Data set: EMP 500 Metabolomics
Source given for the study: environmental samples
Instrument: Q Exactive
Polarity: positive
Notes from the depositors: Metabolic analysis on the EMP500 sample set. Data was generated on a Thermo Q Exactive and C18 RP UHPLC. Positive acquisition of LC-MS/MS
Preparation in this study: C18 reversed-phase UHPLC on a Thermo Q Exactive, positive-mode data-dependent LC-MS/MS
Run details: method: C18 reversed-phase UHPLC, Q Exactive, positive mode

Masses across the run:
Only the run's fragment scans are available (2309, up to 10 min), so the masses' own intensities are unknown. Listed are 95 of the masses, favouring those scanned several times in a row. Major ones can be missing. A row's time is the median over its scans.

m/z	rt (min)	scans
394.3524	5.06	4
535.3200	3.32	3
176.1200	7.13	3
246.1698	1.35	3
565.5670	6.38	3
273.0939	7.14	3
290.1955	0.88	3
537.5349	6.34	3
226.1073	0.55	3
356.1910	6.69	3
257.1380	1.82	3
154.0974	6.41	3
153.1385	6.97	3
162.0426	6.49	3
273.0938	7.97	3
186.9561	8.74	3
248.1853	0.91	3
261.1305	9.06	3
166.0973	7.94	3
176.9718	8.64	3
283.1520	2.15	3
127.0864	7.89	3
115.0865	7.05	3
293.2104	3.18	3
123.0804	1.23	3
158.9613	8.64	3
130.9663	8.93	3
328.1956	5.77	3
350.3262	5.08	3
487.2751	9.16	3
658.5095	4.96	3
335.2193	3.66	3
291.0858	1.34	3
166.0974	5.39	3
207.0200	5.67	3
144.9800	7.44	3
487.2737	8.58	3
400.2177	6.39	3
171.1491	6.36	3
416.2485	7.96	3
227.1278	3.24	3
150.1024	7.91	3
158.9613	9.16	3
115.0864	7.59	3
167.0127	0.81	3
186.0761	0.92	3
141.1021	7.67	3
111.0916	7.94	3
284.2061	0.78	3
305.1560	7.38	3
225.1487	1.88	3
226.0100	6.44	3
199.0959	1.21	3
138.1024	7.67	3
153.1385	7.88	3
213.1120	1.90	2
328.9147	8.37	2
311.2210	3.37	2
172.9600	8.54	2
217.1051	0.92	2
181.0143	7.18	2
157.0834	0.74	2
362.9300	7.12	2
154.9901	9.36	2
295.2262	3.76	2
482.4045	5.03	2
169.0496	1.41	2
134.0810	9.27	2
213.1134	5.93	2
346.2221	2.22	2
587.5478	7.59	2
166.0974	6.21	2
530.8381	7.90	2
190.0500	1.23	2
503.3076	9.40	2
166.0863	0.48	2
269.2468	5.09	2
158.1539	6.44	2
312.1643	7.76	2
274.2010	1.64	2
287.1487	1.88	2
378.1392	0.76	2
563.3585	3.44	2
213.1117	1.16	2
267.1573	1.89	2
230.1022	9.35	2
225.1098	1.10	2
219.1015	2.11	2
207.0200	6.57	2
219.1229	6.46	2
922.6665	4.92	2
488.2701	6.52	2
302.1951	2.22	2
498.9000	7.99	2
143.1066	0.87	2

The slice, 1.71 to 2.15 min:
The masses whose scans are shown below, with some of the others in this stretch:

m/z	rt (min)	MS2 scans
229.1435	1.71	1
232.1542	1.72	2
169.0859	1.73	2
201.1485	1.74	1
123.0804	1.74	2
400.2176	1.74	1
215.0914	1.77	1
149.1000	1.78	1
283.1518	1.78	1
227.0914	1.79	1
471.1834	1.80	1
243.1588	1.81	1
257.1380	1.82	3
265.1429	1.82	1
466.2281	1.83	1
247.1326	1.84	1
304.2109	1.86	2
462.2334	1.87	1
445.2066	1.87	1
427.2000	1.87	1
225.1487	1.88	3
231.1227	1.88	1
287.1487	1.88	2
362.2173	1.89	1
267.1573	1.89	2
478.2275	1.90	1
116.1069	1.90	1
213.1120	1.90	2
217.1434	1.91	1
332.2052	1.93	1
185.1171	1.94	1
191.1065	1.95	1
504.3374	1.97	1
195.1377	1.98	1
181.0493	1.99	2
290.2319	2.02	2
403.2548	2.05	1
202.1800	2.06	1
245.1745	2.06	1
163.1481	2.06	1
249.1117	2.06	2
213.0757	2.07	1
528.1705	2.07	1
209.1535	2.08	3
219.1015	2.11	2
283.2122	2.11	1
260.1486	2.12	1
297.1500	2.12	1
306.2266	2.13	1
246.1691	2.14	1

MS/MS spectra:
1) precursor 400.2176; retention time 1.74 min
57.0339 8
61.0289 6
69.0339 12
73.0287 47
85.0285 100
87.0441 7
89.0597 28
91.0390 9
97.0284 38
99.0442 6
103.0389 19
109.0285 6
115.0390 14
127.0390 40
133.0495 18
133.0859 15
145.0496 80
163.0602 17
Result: Ion C16H34NO10+, likely [M+NH4]+ of C16H30O10; structure open. Class: Fatty Acyls.
Fragment ions:
  57.0339 C3H5O+
  61.0289 C2H5O2+
  69.0339 C4H5O+
  73.0287 C3H5O2+
  85.0285 C4H5O2+
  87.0441 C4H7O2+
  89.0597 C4H9O2+
  91.0390 C3H7O3+
  97.0284 C5H5O2+
  99.0442 C5H7O2+
  103.0389 C4H7O3+
  109.0285 C6H5O2+
  115.0390 C5H7O3+
  127.0390 C6H7O3+
  133.0495 C5H9O4+
  133.0859 C6H13O3+
  145.0496 C6H9O4+
  163.0602 C6H11O5+
Ranked candidates for C16H30O10 [M+NH4]+:
  CC(C)CCOC1OC(COC2OCC(O)C(O)C2O)C(O)C(O)C1O 0.10
  CCCCCOC1OC(COC2OCC(O)C(O)C2O)C(O)C(O)C1O (in silico) 0.08
  not listed 0.82

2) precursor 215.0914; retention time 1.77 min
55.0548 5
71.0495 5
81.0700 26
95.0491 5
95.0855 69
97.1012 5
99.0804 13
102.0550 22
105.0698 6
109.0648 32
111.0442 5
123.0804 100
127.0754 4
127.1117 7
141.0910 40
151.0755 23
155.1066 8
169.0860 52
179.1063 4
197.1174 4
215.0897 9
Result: Ion C10H15O5+, likely [M+H]+ of C10H14O5; structure open.
Fragment ions:
  55.0548 C4H7+ (loss of C6H8O5)
  71.0495 C4H7O+ (loss of C6H8O4)
  81.0700 C6H9+ (loss of C4H6O5)
  95.0491 C6H7O+ (loss of C4H8O4)
  95.0855 C7H11+ (loss of C3H4O5)
  97.1012 C7H13+ (loss of C3H2O5)
  99.0804 C6H11O+ (loss of C4H4O4)
  105.0698 C8H9+ (loss of C2H6O5)
  109.0648 C7H9O+ (loss of C3H6O4)
  111.0442 C6H7O2+ (loss of C4H8O3)
  123.0804 C8H11O+ (loss of C2H4O4)
  127.0754 C7H11O2+ (loss of C3H4O3)
  127.1117 C8H15O+ (loss of C2O4)
  141.0910 C8H13O2+ (loss of C2H2O3)
  151.0755 C9H11O2+ (loss of CH2O2 + H2O)
  169.0860 C9H13O3+ (loss of CH2O2)
  215.0897 precursor

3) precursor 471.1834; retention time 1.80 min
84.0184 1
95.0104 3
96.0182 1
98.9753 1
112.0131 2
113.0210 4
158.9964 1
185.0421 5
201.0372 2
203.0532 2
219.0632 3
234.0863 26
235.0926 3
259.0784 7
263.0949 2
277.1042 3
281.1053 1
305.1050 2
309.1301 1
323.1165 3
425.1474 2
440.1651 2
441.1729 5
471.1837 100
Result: Ion C20H32NaO11+, likely [M+Na]+ of C20H32O11; structure open. Class: Benzene and substituted derivatives.
Fragment ions:
  95.0104 C3H4NaO2+
  113.0210 C3H6NaO3+
  185.0421 C6H10NaO5+
  201.0372 C6H10NaO6+
  203.0532 C6H12NaO6+
  219.0632 C10H12NaO4+
  234.0863 C11H15NaO4+•
  259.0784 C9H16NaO7+
  277.1042 C13H18NaO5+ (loss of C7H14O6)
  309.1301 C14H22NaO6+ (loss of C6H10O5)
  441.1729 C19H30NaO10+ (loss of CH2O)
  471.1837 precursor
Ranked candidates for C20H32O11 [M+Na]+:
  COc1cc(CCCO)cc(OC)c1OC(CO)COC1OC(CO)C(O)C(O)C1O (in silico) 0.19
  COc1cc(OC(CO)COC2OC(CO)C(O)C(O)C2O)c(OC)cc1CCCO 0.13
  not listed 0.68

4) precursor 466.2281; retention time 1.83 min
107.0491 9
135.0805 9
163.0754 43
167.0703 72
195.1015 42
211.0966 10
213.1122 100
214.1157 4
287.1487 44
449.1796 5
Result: Elutes with scan 3, and the two masses fit one molecule, C20H32O11, as [M+Na]+ there and [M+NH4]+ here. So this ion is probably C20H36NO11+.
Fragment ions:
  107.0491 C7H7O+
  135.0805 C9H11O+
  163.0754 C10H11O2+
  167.0703 C9H11O3+
  195.1015 C11H15O3+
  211.0966 C11H15O4+
  213.1122 C11H17O4+
  287.1487 C14H23O6+ (loss of C6H13NO5)
Ranked candidates for C20H32O11 [M+NH4]+:
  COc1cc(CCCO)cc(OC)c1OC(CO)COC1OC(CO)C(O)C(O)C1O (in silico) 0.14
  COc1cc(OC(CO)COC2OC(CO)C(O)C(O)C2O)c(OC)cc1CCCO 0.06
  not listed 0.80

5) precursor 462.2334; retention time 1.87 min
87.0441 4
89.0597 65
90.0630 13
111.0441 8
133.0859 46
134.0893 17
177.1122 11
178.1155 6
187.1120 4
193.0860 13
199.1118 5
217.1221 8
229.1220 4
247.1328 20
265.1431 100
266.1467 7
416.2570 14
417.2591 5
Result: Ion C21H36NO10+, likely [M+NH4]+ of C21H32O10; structure open.
Fragment ions:
  87.0441 C4H7O2+
  89.0597 C4H9O2+
  111.0441 C6H7O2+
  133.0859 C6H13O3+
  177.1122 C8H17O4+
  187.1120 C13H15O+
  193.0860 C11H13O3+
  199.1118 C14H15O+
  217.1221 C14H17O2+
  229.1220 C15H17O2+
  247.1328 C15H19O3+
  265.1431 C15H21O4+ (loss of C6H15NO6)

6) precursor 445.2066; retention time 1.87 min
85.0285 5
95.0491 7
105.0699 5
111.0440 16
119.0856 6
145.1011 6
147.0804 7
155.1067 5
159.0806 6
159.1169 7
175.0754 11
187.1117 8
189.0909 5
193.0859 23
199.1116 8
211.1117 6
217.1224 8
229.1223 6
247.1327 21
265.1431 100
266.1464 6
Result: Elutes with scan 5, and the two masses fit one molecule, C21H32O10, as [M+NH4]+ there and [M+H]+ here. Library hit: CC(C=CC1(O)C2(C)COC1(C)CC(OC1OC(CO)C(O)C(O)C1O)C2)=CC(=O)O; C21H32O10; [M+H]+. Isomers are not excluded. Belongs to Lipids and lipid-like molecules > Prenol lipids.
Fragment ions:
  85.0285 C4H5O2+
  95.0491 C6H7O+
  105.0699 C8H9+
  111.0440 C6H7O2+
  119.0856 C9H11+
  145.1011 C11H13+
  147.0804 C10H11O+
  159.0806 C11H11O+
  159.1169 C12H15+
  175.0754 C11H11O2+
  187.1117 C13H15O+
  189.0909 C12H13O2+
  193.0859 C11H13O3+
  199.1116 C14H15O+
  211.1117 C15H15O+
  217.1224 C14H17O2+
  229.1223 C15H17O2+
  247.1327 C15H19O3+ (loss of C6H14O7)
  265.1431 C15H21O4+ (loss of C6H12O6)

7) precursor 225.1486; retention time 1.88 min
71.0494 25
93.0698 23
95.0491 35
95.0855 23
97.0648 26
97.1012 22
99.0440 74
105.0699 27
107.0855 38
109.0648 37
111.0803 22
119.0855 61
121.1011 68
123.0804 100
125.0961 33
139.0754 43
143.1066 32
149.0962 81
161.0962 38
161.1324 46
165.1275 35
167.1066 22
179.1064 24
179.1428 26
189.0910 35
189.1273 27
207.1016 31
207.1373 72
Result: Ion C13H21O3+, likely [M+H]+ of C13H20O3; structure open.
Fragment ions:
  71.0494 C4H7O+ (loss of C9H14O2)
  93.0698 C7H9+ (loss of C6H12O3)
  95.0491 C6H7O+ (loss of C7H14O2)
  95.0855 C7H11+ (loss of C6H10O3)
  97.0648 C6H9O+ (loss of C7H12O2)
  97.1012 C7H13+ (loss of C6H8O3)
  99.0440 C5H7O2+ (loss of C8H14O)
  105.0699 C8H9+ (loss of C5H12O3)
  107.0855 C8H11+ (loss of C5H10O3)
  109.0648 C7H9O+ (loss of C6H12O2)
  111.0803 C7H11O+ (loss of C6H10O2)
  119.0855 C9H11+ (loss of C4H10O3)
  121.1011 C9H13+ (loss of C4H8O3)
  123.0804 C8H11O+ (loss of C5H10O2)
  125.0961 C8H13O+ (loss of C5H8O2)
  139.0754 C8H11O2+ (loss of C5H10O)
  143.1066 C8H15O2+ (loss of C5H6O)
  149.0962 C10H13O+ (loss of C3H8O2)
  161.0962 C11H13O+
  161.1324 C12H17+ (loss of CH2O2 + H2O)
  165.1275 C11H17O+ (loss of C2H4O2)
  167.1066 C10H15O2+ (loss of C3H6O)
  179.1064 C11H15O2+ (loss of C2H6O)
  179.1428 C12H19O+ (loss of CH2O2)
  189.1273 C13H17O+ (loss of 2 H2O)
  207.1373 C13H19O2+ (loss of H2O)

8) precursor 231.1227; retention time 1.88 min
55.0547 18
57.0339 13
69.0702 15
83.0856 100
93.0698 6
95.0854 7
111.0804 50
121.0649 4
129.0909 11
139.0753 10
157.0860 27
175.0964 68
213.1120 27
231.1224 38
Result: Ion C11H19O5+, likely [M+H]+ of C11H18O5; structure open.
Fragment ions:
  55.0547 C4H7+ (loss of C7H12O5)
  57.0339 C3H5O+ (loss of C8H14O4)
  69.0702 C5H9+ (loss of C6H10O5)
  83.0856 C6H11+ (loss of C5H8O5)
  93.0698 C7H9+ (loss of C4H10O5)
  95.0854 C7H11+ (loss of C4H8O5)
  111.0804 C7H11O+ (loss of C4H8O4)
  121.0649 C8H9O+
  129.0909 C7H13O2+ (loss of C4H6O3)
  139.0753 C8H11O2+ (loss of C3H8O3)
  157.0860 C8H13O3+ (loss of C3H6O2)
  175.0964 C8H15O4+ (loss of C3H4O)
  213.1120 C11H17O4+ (loss of H2O)
  231.1224 precursor
Ranked candidates for C11H18O5 [M+H]+:
  8-(oxiran-2-ylmethoxy)-8-oxooctanoic acid, O=C(O)CCCCCCC(=O)OCC1CO1 0.28
  not listed 0.72

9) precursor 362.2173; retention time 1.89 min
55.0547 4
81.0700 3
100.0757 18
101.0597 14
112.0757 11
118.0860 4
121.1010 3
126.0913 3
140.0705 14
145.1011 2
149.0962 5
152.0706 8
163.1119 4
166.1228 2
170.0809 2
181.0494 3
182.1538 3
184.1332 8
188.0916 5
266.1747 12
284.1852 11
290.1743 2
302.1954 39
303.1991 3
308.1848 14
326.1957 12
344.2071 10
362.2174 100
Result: Ion C17H32NO7+, likely [M+H]+ of C17H31NO7; structure open.
Fragment ions:
  55.0547 C4H7+
  81.0700 C6H9+
  100.0757 C5H10NO+
  101.0597 C5H9O2+
  112.0757 C6H10NO+
  118.0860 C5H12NO2+
  121.1010 C9H13+
  126.0913 C7H12NO+
  140.0705 C7H10NO2+
  145.1011 C11H13+
  149.0962 C10H13O+
  152.0706 C8H10NO2+
  163.1119 C11H15O+
  166.1228 C10H16NO+ (loss of C7H16O6)
  170.0809 C8H12NO3+ (loss of C9H20O4)
  181.0494 C9H9O4+
  182.1538 C11H20NO+ (loss of C6H12O6)
  184.1332 C10H18NO2+ (loss of C7H14O5)
  188.0916 C8H14NO4+ (loss of C9H18O3)
  266.1747 C15H24NO3+
  284.1852 C15H26NO4+ (loss of C2H6O3)
  290.1743 C17H24NO3+
  302.1954 C15H28NO5+ (loss of C2H4O2)
  308.1848 C17H26NO4+ (loss of 3 H2O)
  326.1957 C17H28NO5+ (loss of 2 H2O)
  344.2071 C17H30NO6+ (loss of H2O)
  362.2174 precursor

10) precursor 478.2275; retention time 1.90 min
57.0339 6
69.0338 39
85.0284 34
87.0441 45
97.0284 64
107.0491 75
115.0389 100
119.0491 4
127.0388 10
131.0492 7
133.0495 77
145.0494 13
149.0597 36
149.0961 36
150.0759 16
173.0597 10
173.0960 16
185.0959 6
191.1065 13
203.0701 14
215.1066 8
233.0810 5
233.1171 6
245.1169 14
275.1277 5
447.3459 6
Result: C21H32O11, [M+NH4]+, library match (level 2). SMILES C1(O)C(COC2OCC(O)(CO)C2O)OC(OC(C)CCc2ccc(O)cc2)C(O)C1O No standard was run, so an isomer is possible. Compound class: Fatty Acyls.
Fragment ions:
  57.0339 C3H5O+
  69.0338 C4H5O+
  85.0284 C4H5O2+
  87.0441 C4H7O2+
  97.0284 C5H5O2+
  107.0491 C7H7O+
  115.0389 C5H7O3+
  119.0491 C8H7O+
  127.0388 C6H7O3+
  131.0492 C9H7O+
  133.0495 C5H9O4+
  145.0494 C6H9O4+
  149.0597 C9H9O2+
  149.0961 C10H13O+
  150.0759 C5H12NO4+
  173.0597 C11H9O2+
  173.0960 C12H13O+
  185.0959 C13H13O+
  191.1065 C12H15O2+
  203.0701 C12H11O3+
  215.1066 C14H15O2+
  233.0810 C13H13O4+
  233.1171 C14H17O3+
  245.1169 C15H17O3+

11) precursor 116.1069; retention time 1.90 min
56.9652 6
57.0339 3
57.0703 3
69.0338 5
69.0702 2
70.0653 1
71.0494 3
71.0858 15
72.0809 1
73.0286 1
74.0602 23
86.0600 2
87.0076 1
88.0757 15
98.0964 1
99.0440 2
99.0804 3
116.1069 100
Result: Composition C6H14NO+; not identified further. Class: Fatty Acyls.
Fragment ions:
  57.0339 C3H5O+ (loss of C3H9N)
  57.0703 C4H9+ (loss of C2H5NO)
  69.0702 C5H9+ (loss of CH5NO)
  70.0653 C4H8N+ (loss of C2H6O)
  71.0494 C4H7O+ (loss of C2H7N)
  71.0858 C5H11+ (loss of CH3NO)
  72.0809 C4H10N+ (loss of C2H4O)
  74.0602 C3H8NO+ (loss of C3H6)
  86.0600 C4H8NO+ (loss of C2H6)
  88.0757 C4H10NO+ (loss of C2H4)
  98.0964 C6H12N+ (loss of H2O)
  99.0804 C6H11O+ (loss of NH3)
  116.1069 precursor

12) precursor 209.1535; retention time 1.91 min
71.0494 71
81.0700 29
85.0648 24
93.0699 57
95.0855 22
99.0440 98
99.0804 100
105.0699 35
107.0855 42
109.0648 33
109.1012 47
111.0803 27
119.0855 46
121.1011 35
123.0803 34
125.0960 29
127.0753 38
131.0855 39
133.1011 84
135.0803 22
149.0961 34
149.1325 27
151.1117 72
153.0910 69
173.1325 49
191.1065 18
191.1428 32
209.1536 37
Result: Composition C13H21O2+; not identified further.
Fragment ions:
  71.0494 C4H7O+ (loss of C9H14O)
  81.0700 C6H9+ (loss of C7H12O2)
  85.0648 C5H9O+ (loss of C8H12O)
  93.0699 C7H9+ (loss of C6H12O2)
  95.0855 C7H11+ (loss of C6H10O2)
  99.0440 C5H7O2+ (loss of C8H14)
  99.0804 C6H11O+ (loss of C7H10O)
  105.0699 C8H9+ (loss of C5H12O2)
  107.0855 C8H11+ (loss of C5H10O2)
  109.0648 C7H9O+ (loss of C6H12O)
  109.1012 C8H13+ (loss of C5H8O2)
  111.0803 C7H11O+ (loss of C6H10O)
  119.0855 C9H11+ (loss of C4H10O2)
  121.1011 C9H13+ (loss of C4H8O2)
  123.0803 C8H11O+ (loss of C5H10O)
  125.0960 C8H13O+ (loss of C5H8O)
  127.0753 C7H11O2+ (loss of C6H10)
  131.0855 C10H11+
  133.1011 C10H13+ (loss of C3H8O2)
  135.0803 C9H11O+ (loss of C4H10O)
  149.0961 C10H13O+ (loss of C3H8O)
  149.1325 C11H17+ (loss of C2H4O2)
  151.1117 C10H15O+ (loss of C3H6O)
  153.0910 C9H13O2+ (loss of C4H8)
  173.1325 C13H17+ (loss of 2 H2O)
  191.1428 C13H19O+ (loss of H2O)
  209.1536 precursor

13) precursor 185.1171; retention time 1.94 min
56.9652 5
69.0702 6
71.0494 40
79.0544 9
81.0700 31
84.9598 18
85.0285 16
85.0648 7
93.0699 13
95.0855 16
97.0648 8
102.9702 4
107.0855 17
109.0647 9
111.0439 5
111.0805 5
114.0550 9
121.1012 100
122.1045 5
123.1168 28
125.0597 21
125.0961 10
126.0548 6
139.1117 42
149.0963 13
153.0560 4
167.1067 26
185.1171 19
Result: Ion C10H17O3+, likely [M+H]+ of C10H16O3; structure open.
Fragment ions:
  69.0702 C5H9+ (loss of C5H8O3)
  71.0494 C4H7O+ (loss of C6H10O2)
  79.0544 C6H7+ (loss of C4H10O3)
  81.0700 C6H9+ (loss of C4H8O3)
  85.0285 C4H5O2+ (loss of C6H12O)
  85.0648 C5H9O+ (loss of C5H8O2)
  93.0699 C7H9+ (loss of C3H8O3)
  95.0855 C7H11+ (loss of C3H6O3)
  97.0648 C6H9O+ (loss of C4H8O2)
  107.0855 C8H11+ (loss of C2H6O3)
  109.0647 C7H9O+ (loss of C3H8O2)
  111.0439 C6H7O2+ (loss of C4H10O)
  111.0805 C7H11O+ (loss of C3H6O2)
  121.1012 C9H13+ (loss of CH2O2 + H2O)
  123.1168 C9H15+ (loss of CH2O3)
  125.0597 C7H9O2+ (loss of C3H8O)
  125.0961 C8H13O+ (loss of C2H4O2)
  139.1117 C9H15O+ (loss of CH2O2)
  149.0963 C10H13O+ (loss of 2 H2O)
  167.1067 C10H15O2+ (loss of H2O)
  185.1171 precursor

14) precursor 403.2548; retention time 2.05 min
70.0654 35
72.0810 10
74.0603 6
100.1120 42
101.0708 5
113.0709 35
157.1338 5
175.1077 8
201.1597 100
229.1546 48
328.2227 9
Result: Tentative composition C18H35N4O6+.
Fragment ions:
  70.0654 C4H8N+
  72.0810 C4H10N+
  74.0603 C3H8NO+
  100.1120 C6H14N+
  101.0708 C4H9N2O+
  113.0709 C5H9N2O+
  157.1338 C8H17N2O+
  175.1077 C7H15N2O3+
  201.1597 C10H21N2O2+
  229.1546 C11H21N2O3+ (loss of C7H14N2O3)
  328.2227 C16H30N3O4+ (loss of C2H5NO2)
Ranked candidates for C18H34N4O6 [M+H]+:
  CCC(C)C(NC(=O)C(N)C(C)(C)O)C(=O)NC(C(=O)NCC(=O)O)C(C)C (in silico) 0.11
  not listed 0.89

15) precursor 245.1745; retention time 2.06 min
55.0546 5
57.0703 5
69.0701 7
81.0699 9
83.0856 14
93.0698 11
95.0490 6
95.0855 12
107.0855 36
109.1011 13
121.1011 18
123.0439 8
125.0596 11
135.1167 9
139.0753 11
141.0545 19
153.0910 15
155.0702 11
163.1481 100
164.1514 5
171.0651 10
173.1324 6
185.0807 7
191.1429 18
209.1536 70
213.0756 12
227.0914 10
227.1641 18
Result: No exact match. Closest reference: 3-hydroxylauric acid, CCCCCCCCCC(O)CC(=O)O ([M+H]+ 217.1798), shifted by +27.9949 (+CO). Ion C13H25O4+, neutral C13H24O4. The scaffold is a hypothesis.
Fragment ions:
  81.0699 C6H9+ (loss of C7H16O4)
  83.0856 C6H11+ (loss of C7H14O4)
  93.0698 C7H9+
  95.0855 C7H11+ (loss of C6H14O4)
  107.0855 C8H11+
  109.1011 C8H13+ (loss of C5H12O4)
  121.1011 C9H13+
  125.0596 C7H9O2+
  135.1167 C10H15+
  163.1481 C12H19+
  191.1429 C13H19O+ (loss of 3 H2O)
  209.1536 C13H21O2+ (loss of 2 H2O)
  227.1641 C13H23O3+ (loss of H2O)

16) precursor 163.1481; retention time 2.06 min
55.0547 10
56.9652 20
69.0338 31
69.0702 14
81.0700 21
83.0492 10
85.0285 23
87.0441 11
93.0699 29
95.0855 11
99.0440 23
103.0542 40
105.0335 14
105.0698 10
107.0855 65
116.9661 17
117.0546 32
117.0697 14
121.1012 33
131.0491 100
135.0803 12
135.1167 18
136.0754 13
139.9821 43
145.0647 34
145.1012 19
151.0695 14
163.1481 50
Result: Tentative composition C12H19+.

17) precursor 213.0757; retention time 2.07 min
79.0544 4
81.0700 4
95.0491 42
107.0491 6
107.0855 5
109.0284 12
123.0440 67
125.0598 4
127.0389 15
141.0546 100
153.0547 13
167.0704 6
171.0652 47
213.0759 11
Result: Composition C10H13O5+; not identified further.
Fragment ions:
  79.0544 C6H7+ (loss of C4H6O5)
  81.0700 C6H9+ (loss of C4H4O5)
  95.0491 C6H7O+ (loss of C4H6O4)
  107.0491 C7H7O+ (loss of C3H6O4)
  107.0855 C8H11+ (loss of C2H2O5)
  109.0284 C6H5O2+ (loss of C4H8O3)
  123.0440 C7H7O2+ (loss of C3H6O3)
  125.0598 C7H9O2+ (loss of C3H4O3)
  127.0389 C6H7O3+ (loss of C4H6O2)
  141.0546 C7H9O3+ (loss of C3H4O2)
  153.0547 C8H9O3+ (loss of C2H4O2)
  167.0704 C9H11O3+ (loss of CH2O2)
  171.0652 C8H11O4+ (loss of C2H2O)
  213.0759 precursor

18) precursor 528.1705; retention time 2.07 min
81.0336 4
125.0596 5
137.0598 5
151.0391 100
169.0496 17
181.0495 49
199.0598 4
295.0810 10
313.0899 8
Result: Ion C23H30NO13+, likely [M+NH4]+ of C23H26O13; structure open. Class: Tannins.
Fragment ions:
  81.0336 C5H5O+
  125.0596 C7H9O2+
  137.0598 C8H9O2+
  151.0391 C8H7O3+
  169.0496 C8H9O4+
  181.0495 C9H9O4+
  199.0598 C9H11O5+
  295.0810 C14H15O7+

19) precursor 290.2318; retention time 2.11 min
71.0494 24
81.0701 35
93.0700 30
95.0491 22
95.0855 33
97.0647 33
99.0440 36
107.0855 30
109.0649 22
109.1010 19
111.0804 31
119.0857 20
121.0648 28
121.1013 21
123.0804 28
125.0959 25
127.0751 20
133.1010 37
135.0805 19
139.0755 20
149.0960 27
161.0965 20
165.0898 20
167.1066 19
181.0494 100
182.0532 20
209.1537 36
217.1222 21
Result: Ion C15H32NO4+, likely [M+NH4]+ of C15H28O4; structure open. This scan alone may not settle the call.
Fragment ions:
  71.0494 C4H7O+
  81.0701 C6H9+
  93.0700 C7H9+
  95.0491 C6H7O+
  95.0855 C7H11+
  97.0647 C6H9O+
  99.0440 C5H7O2+
  107.0855 C8H11+
  109.0649 C7H9O+
  109.1010 C8H13+
  111.0804 C7H11O+
  119.0857 C9H11+
  121.0648 C8H9O+
  121.1013 C9H13+
  123.0804 C8H11O+
  125.0959 C8H13O+
  127.0751 C7H11O2+
  133.1010 C10H13+
  135.0805 C9H11O+
  139.0755 C8H11O2+
  149.0960 C10H13O+
  209.1537 C13H21O2+

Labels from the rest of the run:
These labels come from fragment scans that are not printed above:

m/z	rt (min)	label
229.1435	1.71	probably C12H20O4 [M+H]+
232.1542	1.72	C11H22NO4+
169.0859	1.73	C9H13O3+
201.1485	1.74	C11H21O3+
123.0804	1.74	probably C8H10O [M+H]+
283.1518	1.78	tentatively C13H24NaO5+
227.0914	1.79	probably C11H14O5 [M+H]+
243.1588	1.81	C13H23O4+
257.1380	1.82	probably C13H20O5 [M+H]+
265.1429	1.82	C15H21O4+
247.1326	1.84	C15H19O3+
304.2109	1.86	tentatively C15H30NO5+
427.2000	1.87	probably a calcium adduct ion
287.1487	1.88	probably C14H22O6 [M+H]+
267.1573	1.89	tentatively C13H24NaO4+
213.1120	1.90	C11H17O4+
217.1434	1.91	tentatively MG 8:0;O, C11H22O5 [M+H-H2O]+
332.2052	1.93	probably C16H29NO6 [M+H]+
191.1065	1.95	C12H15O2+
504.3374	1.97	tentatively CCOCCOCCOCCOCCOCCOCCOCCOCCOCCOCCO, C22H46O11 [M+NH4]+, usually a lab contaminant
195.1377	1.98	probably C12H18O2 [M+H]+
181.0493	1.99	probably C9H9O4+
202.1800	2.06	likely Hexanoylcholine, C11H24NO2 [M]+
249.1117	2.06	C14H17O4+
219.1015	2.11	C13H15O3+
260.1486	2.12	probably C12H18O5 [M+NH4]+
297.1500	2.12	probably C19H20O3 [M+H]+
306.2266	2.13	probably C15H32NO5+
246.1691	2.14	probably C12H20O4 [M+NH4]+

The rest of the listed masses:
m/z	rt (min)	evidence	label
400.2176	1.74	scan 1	probably C16H30O10 [M+NH4]+
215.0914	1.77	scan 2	probably C10H14O5 [M+H]+
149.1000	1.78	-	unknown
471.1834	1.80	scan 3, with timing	probably [M+Na]+ of the molecule that gives 466.2281 (C20H32O11)
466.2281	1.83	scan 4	probably C20H32O11 [M+NH4]+
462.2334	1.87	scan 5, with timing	probably [M+NH4]+ of the molecule that gives 445.2066 (C21H32O10)
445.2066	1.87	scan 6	putatively CC(C=CC1(O)C2(C)COC1(C)CC(OC1OC(CO)C(O)C(O)C1O)C2)=CC(=O)O or an isomer, C21H32O10 [M+H]+
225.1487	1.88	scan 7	probably C13H20O3 [M+H]+
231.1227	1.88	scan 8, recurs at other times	probably C11H18O5 [M+H]+ (perhaps background, or a peak's tail)
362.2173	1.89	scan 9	probably C17H31NO7 [M+H]+
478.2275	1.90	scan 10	putatively CC(CCc1ccc(O)cc1)OC1OC(COC2OCC(O)(CO)C2O)C(O)C(O)C1O or an isomer, C21H32O11 [M+NH4]+
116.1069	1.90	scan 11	C6H14NO+
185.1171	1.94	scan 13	probably C10H16O3 [M+H]+
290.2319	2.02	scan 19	probably C15H28O4 [M+NH4]+
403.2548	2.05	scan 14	tentatively C18H35N4O6+
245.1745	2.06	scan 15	probably C13H24O4 [M+H]+
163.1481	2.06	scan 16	tentatively C12H19+
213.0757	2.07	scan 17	C10H13O5+
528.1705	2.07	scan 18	probably C23H26O13 [M+NH4]+
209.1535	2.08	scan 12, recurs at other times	C13H21O2+ (perhaps background, or a peak's tail)
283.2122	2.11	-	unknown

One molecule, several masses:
- At 1.83 min, 2 masses probably come from one molecule, C20H32O11: 466.2281 [M+NH4]+ and 471.1834 [M+Na]+.
- At 1.87 min, 2 masses probably come from one molecule, putatively CC(C=CC1(O)C2(C)COC1(C)CC(OC1OC(CO)C(O)C(O)C1O)C2)=CC(=O)O or an isomer (C21H32O10): 445.2066 [M+H]+ and 462.2334 [M+NH4]+.